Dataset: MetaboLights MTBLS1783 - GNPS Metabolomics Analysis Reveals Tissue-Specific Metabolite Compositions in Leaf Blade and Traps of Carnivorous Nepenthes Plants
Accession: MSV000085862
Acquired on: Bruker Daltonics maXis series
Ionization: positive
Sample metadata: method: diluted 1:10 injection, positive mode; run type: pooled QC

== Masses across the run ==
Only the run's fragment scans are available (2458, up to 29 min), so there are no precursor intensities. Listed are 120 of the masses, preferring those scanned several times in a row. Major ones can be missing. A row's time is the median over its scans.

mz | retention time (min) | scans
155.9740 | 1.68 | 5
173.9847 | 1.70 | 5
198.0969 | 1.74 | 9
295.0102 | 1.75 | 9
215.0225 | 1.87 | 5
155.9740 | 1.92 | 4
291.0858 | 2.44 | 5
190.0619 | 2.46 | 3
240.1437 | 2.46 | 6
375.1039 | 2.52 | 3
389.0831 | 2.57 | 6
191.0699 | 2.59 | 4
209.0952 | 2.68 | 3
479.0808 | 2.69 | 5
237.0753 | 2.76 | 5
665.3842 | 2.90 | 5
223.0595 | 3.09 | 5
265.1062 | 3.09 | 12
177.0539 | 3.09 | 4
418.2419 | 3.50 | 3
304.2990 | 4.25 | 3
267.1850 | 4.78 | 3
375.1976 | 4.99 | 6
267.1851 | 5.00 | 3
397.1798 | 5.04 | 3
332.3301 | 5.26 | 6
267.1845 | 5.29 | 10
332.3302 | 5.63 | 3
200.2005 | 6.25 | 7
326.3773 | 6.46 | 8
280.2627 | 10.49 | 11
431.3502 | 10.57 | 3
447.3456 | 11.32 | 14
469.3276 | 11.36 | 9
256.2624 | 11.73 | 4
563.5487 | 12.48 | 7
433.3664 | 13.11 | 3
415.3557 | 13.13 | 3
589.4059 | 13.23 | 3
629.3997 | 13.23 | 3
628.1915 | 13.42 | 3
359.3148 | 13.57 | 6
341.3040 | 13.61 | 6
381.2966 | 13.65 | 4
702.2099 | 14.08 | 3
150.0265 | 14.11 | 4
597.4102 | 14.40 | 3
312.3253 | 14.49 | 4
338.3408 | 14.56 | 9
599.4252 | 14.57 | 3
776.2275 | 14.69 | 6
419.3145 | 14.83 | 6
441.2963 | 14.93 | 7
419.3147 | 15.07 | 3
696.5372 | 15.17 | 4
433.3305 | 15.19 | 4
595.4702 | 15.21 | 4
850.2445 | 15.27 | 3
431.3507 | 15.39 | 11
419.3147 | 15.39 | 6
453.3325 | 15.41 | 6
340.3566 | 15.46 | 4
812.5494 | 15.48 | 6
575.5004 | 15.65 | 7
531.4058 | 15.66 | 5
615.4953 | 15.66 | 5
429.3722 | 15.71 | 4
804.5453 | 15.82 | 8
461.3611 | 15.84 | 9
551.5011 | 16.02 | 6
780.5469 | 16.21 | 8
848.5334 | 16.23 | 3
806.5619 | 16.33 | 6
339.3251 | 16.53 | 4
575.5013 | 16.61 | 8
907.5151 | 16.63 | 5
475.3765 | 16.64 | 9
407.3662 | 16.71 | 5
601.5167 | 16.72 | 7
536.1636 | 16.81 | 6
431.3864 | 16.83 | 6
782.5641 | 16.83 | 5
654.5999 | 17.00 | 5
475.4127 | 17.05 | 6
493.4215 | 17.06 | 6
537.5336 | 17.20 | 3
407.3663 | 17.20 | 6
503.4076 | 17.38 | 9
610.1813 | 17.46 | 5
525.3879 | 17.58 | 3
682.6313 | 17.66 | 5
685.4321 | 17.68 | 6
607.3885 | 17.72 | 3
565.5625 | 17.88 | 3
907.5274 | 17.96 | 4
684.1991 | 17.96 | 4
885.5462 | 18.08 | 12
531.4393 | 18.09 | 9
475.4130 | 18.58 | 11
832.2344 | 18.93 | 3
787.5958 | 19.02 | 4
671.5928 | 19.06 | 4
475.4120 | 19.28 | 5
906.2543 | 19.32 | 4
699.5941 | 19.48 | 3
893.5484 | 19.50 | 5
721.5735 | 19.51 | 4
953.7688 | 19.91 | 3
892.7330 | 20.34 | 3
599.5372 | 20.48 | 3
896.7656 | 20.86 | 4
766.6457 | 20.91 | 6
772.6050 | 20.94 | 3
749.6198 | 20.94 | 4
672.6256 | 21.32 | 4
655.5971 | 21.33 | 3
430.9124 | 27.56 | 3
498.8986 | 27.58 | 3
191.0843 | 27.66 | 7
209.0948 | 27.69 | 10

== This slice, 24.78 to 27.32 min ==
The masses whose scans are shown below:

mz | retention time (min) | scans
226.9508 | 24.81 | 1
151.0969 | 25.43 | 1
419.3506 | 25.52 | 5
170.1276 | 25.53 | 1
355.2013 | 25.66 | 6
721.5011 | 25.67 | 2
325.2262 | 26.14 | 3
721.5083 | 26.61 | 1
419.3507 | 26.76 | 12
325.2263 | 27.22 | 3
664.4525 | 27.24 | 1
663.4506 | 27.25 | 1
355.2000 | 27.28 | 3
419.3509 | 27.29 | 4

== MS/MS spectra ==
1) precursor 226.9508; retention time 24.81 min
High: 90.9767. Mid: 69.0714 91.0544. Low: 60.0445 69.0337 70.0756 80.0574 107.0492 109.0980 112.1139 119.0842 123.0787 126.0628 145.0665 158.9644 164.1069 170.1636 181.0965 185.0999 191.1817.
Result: Unknown.

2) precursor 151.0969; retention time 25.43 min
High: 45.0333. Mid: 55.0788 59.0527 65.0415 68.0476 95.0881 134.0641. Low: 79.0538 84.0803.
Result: Small ions: 84.0803 C5H10N+, 79.0538 C6H7+, 45.0333 C2H5O+.

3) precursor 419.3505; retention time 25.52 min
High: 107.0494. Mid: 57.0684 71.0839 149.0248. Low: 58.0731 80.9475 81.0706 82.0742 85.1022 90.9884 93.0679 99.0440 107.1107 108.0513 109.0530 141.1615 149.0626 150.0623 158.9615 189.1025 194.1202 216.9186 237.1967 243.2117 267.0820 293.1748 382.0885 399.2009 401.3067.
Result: Tentative composition C27H47O3+. This scan alone may not settle the call.
Possible structures for C27H46O3 [M+H]+ (probability): 21-(4-hydroxyphenyl)henicosanoic acid, O=C(O)CCCCCCCCCCCCCCCCCCCCc1ccc(O)cc1 0.12; octadecyl 3-(4-hydroxyphenyl)propanoate, CCCCCCCCCCCCCCCCCCOC(=O)CCc1ccc(O)cc1 0.06; something else 0.82
Peak assignments: 107.0494 C7H7O+; 243.2117 C18H27+

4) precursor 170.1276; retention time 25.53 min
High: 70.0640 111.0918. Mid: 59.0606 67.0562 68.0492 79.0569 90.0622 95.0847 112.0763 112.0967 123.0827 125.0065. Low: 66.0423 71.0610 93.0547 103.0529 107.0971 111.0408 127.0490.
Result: C8H16N3O+; most likely C8H15N3O as [M+H]+. No structure assigned.
Peak assignments: 59.0606 C2H7N2+; 68.0492 C4H6N+; 70.0640 C4H8N+; 71.0610 C3H7N2+; 95.0847 C7H11+; 111.0918 C6H11N2+; 112.0763 C6H10NO+

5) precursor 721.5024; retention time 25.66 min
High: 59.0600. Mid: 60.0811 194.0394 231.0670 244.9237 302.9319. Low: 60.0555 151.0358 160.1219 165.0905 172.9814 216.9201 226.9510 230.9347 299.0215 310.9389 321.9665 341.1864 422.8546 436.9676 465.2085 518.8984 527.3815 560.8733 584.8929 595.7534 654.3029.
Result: Small ions: 60.0811 C3H10N+, 59.0600 C2H7N2+.

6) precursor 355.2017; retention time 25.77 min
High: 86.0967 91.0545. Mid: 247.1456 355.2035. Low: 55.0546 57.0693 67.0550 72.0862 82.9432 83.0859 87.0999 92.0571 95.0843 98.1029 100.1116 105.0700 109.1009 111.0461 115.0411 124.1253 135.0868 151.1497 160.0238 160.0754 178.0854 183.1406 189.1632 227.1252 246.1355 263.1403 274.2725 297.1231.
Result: Small ions: 91.0545 C7H7+, 86.0967 C5H12N+, 57.0693 C4H9+, 55.0546 C4H7+. Possible markers: 91.0545 (benzyl or tropylium), 86.0967 (leucine or isoleucine immonium). Formula candidates: C21H27N2O3+ 0.21.

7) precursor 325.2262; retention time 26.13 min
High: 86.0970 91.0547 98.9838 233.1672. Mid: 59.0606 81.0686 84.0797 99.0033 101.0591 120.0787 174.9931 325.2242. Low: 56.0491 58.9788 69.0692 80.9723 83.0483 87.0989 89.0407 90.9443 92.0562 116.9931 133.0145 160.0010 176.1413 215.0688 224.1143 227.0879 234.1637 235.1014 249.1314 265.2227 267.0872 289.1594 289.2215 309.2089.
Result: Likely Denatonium, CC[N+](CC)(CC(=O)Nc1c(C)cccc1C)Cc1ccccc1 (C21H29N2O, [M]+). Class: Carboxylic acids and derivatives. This scan alone may not settle the call.
Possible structures for C21H29N2O [M]+ (probability): Denatonium, CC[N+](CC)(CC(=O)Nc1c(C)cccc1C)Cc1ccccc1 0.81; something else 0.19
Peak assignments: 56.0491 C3H6N+; 59.0606 C2H7N2+; 69.0692 C5H9+; 83.0483 C5H7O+; 84.0797 C5H10N+; 86.0970 C5H12N+; 91.0547 C7H7+ benzyl/tropylium; 325.2242 C21H29N2O+ (precursor)

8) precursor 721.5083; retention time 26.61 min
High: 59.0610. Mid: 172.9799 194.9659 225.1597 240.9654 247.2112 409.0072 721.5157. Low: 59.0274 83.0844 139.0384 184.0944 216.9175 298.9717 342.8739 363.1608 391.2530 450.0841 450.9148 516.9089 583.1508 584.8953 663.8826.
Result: Small ions: 83.0844 C6H11+, 59.0610 C2H7N2+.

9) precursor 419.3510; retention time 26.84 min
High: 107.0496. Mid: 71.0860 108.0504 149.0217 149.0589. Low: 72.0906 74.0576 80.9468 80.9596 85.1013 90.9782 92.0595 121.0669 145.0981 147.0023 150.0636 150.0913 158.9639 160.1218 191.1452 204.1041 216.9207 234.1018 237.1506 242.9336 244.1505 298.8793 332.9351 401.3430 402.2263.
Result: C27H47O3+; most likely C27H46O3 as [M+H]+. No structure assigned.
Peak assignments: 71.0860 C5H11+; 107.0496 C7H7O+; 149.0589 C9H9O2+

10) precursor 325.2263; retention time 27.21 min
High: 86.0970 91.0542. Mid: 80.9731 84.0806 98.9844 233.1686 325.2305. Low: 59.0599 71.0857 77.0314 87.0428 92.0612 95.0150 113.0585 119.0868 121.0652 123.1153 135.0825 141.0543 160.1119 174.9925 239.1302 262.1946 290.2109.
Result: Likely Denatonium, CC[N+](CC)(CC(=O)Nc1c(C)cccc1C)Cc1ccccc1 (C21H29N2O, [M]+). Class: Carboxylic acids and derivatives.
Possible structures for C21H29N2O [M]+ (probability): Denatonium, CC[N+](CC)(CC(=O)Nc1c(C)cccc1C)Cc1ccccc1 0.88; something else 0.12
Peak assignments: 59.0599 C2H7N2+; 71.0857 C5H11+; 84.0806 C5H10N+; 86.0970 C5H12N+; 91.0542 C7H7+ benzyl/tropylium; 121.0652 C8H9O+; 160.1119 C11H14N+; 325.2305 C21H29N2O+ (precursor)

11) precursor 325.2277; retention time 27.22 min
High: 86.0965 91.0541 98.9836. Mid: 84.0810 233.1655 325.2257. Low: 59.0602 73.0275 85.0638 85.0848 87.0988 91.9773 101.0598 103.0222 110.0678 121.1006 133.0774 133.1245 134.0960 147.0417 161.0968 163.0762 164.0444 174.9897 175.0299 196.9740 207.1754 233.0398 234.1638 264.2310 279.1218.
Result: Likely Denatonium, CC[N+](CC)(CC(=O)Nc1c(C)cccc1C)Cc1ccccc1 (C21H29N2O, [M]+).
Possible structures for C21H29N2O [M]+ (probability): Denatonium, CC[N+](CC)(CC(=O)Nc1c(C)cccc1C)Cc1ccccc1 0.86; something else 0.14
Peak assignments: 59.0602 C2H7N2+; 84.0810 C5H10N+; 85.0638 C5H9O+; 86.0965 C5H12N+; 91.0541 C7H7+ benzyl/tropylium; 121.1006 C9H13+; 134.0960 C9H12N+; 161.0968 C11H13O+; 207.1754 C14H23O+; 233.1655 C14H21N2O+; 325.2257 C21H29N2O+ (precursor)

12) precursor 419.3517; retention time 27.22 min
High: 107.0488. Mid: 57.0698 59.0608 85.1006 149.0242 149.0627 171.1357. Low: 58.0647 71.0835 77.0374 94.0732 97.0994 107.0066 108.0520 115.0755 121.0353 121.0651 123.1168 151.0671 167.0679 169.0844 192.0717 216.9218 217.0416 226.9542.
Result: Composition C27H47O3+; not identified further. This scan alone may not settle the call.
Possible structures for C27H46O3 [M+H]+ (probability): octadecyl 3-(4-hydroxyphenyl)propanoate, CCCCCCCCCCCCCCCCCCOC(=O)CCc1ccc(O)cc1 0.13; 21-(4-hydroxyphenyl)henicosanoic acid, O=C(O)CCCCCCCCCCCCCCCCCCCCc1ccc(O)cc1 0.07; 3-(4-octadecoxyphenyl)propanoic acid, CCCCCCCCCCCCCCCCCCOc1ccc(CCC(=O)O)cc1 0.04; 3-(4-hydroxyphenyl)propyl octadecanoate, CCCCCCCCCCCCCCCCCC(=O)OCCCc1ccc(O)cc1 0.04; something else 0.72
Peak assignments: 57.0698 C4H9+; 85.1006 C6H13+; 107.0488 C7H7O+; 115.0755 C6H11O2+; 121.0651 C8H9O+; 123.1168 C9H15+

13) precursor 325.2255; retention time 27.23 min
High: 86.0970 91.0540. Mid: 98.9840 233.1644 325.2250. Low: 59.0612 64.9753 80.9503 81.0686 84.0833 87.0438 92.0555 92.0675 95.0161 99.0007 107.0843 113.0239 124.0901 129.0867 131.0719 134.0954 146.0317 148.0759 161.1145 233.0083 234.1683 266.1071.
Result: Likely Denatonium, CC[N+](CC)(CC(=O)Nc1c(C)cccc1C)Cc1ccccc1 (C21H29N2O, [M]+). Class: Carboxylic acids and derivatives.
Possible structures for C21H29N2O [M]+ (probability): Denatonium, CC[N+](CC)(CC(=O)Nc1c(C)cccc1C)Cc1ccccc1 0.88; something else 0.12
Peak assignments: 86.0970 C5H12N+; 91.0540 C7H7+ benzyl/tropylium; 148.0759 C9H10NO+; 233.1644 C14H21N2O+; 325.2250 C21H29N2O+ (precursor)

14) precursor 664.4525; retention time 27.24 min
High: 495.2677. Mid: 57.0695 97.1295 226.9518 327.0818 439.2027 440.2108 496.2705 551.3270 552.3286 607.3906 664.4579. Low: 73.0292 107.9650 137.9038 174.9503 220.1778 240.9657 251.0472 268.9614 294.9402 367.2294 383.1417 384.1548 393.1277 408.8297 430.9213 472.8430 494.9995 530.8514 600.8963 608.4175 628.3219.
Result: Tentative composition C42H64O4P+. The selected precursor is its M+1 isotope peak.

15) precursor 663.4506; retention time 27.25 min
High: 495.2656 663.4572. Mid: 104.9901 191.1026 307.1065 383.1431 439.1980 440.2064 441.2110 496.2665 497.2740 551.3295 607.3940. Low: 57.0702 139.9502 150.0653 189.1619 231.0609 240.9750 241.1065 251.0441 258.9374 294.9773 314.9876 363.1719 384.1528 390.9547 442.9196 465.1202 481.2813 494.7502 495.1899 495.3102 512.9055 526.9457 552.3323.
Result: Composition C42H64O4P+; not identified further. This scan alone may not settle the call.

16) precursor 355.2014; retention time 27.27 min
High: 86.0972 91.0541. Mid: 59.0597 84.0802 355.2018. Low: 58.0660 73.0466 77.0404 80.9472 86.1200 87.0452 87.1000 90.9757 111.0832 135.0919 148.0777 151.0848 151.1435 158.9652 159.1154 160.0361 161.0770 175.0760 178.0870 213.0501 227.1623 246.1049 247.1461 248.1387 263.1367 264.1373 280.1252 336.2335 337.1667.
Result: Small ions: 91.0541 C7H7+, 86.0972 C5H12N+, 84.0802 C5H10N+, 59.0597 C2H7N2+. Possible markers: 91.0541 (benzyl or tropylium), 86.0972 (leucine or isoleucine immonium), 84.0802 (lysine or pipecolate immonium).

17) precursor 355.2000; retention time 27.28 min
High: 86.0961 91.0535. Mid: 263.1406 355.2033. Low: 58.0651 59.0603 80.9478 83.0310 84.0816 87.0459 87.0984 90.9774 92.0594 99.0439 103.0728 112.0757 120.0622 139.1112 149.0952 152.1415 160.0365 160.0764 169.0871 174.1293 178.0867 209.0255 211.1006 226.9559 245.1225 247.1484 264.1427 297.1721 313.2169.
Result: Small ions: 91.0535 C7H7+, 86.0961 C5H12N+. Possible markers: 91.0535 (benzyl or tropylium), 86.0961 (leucine or isoleucine immonium).

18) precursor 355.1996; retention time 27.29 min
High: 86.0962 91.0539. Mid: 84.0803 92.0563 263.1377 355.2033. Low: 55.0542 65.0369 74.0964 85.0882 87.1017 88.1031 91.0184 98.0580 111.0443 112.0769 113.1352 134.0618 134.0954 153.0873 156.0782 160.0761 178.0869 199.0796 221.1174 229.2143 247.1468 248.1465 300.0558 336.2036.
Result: Small ions: 111.0443 C6H7O2+, 91.0539 C7H7+, 86.0962 C5H12N+, 84.0803 C5H10N+. Possible markers: 91.0539 (benzyl or tropylium), 86.0962 (leucine or isoleucine immonium). Formula candidates: C21H27N2O3+ 0.35.

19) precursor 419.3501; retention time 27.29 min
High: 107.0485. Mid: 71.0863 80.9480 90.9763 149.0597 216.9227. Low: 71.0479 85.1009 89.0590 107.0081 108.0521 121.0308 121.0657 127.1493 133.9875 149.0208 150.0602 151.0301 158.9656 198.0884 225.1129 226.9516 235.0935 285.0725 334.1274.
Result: Tentatively octadecyl 3-(4-hydroxyphenyl)propanoate, CCCCCCCCCCCCCCCCCCOC(=O)CCc1ccc(O)cc1 or a related isomer (C27H46O3, [M+H]+). This scan alone may not settle the call.
Peak assignments: 71.0863 C5H11+; 85.1009 C6H13+; 107.0485 C7H7O+; 149.0597 C9H9O2+

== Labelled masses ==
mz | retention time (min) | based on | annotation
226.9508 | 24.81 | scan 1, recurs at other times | unknown (perhaps background, or a peak's tail)
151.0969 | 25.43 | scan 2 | unknown
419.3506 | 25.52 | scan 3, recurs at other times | tentatively C27H47O3+ (perhaps background, or a peak's tail)
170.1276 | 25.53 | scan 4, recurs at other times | probably C8H15N3O [M+H]+ (perhaps background, or a peak's tail)
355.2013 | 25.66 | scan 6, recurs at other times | unknown (perhaps background, or a peak's tail)
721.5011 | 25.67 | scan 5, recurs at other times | unknown (perhaps background, or a peak's tail)
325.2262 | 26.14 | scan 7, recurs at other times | likely Denatonium, C21H29N2O [M]+, usually a lab contaminant (perhaps background, or a peak's tail)
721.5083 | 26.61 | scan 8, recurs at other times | unknown (perhaps background, or a peak's tail)
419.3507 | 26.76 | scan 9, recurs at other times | probably C27H46O3 [M+H]+ (perhaps background, or a peak's tail)
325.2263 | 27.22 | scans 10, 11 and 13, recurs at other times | likely Denatonium, C21H29N2O [M]+, usually a lab contaminant (perhaps background, or a peak's tail)
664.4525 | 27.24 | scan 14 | perhaps an isotope peak of C42H64O4P+
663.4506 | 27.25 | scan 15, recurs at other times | probably C42H64O4P+ (perhaps background, or a peak's tail)
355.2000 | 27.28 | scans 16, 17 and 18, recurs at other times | unknown (perhaps background, or a peak's tail)
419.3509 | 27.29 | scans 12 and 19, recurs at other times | tentatively octadecyl 3-(4-hydroxyphenyl)propanoate or an isomer, C27H46O3 [M+H]+, usually a lab contaminant (perhaps background, or a peak's tail)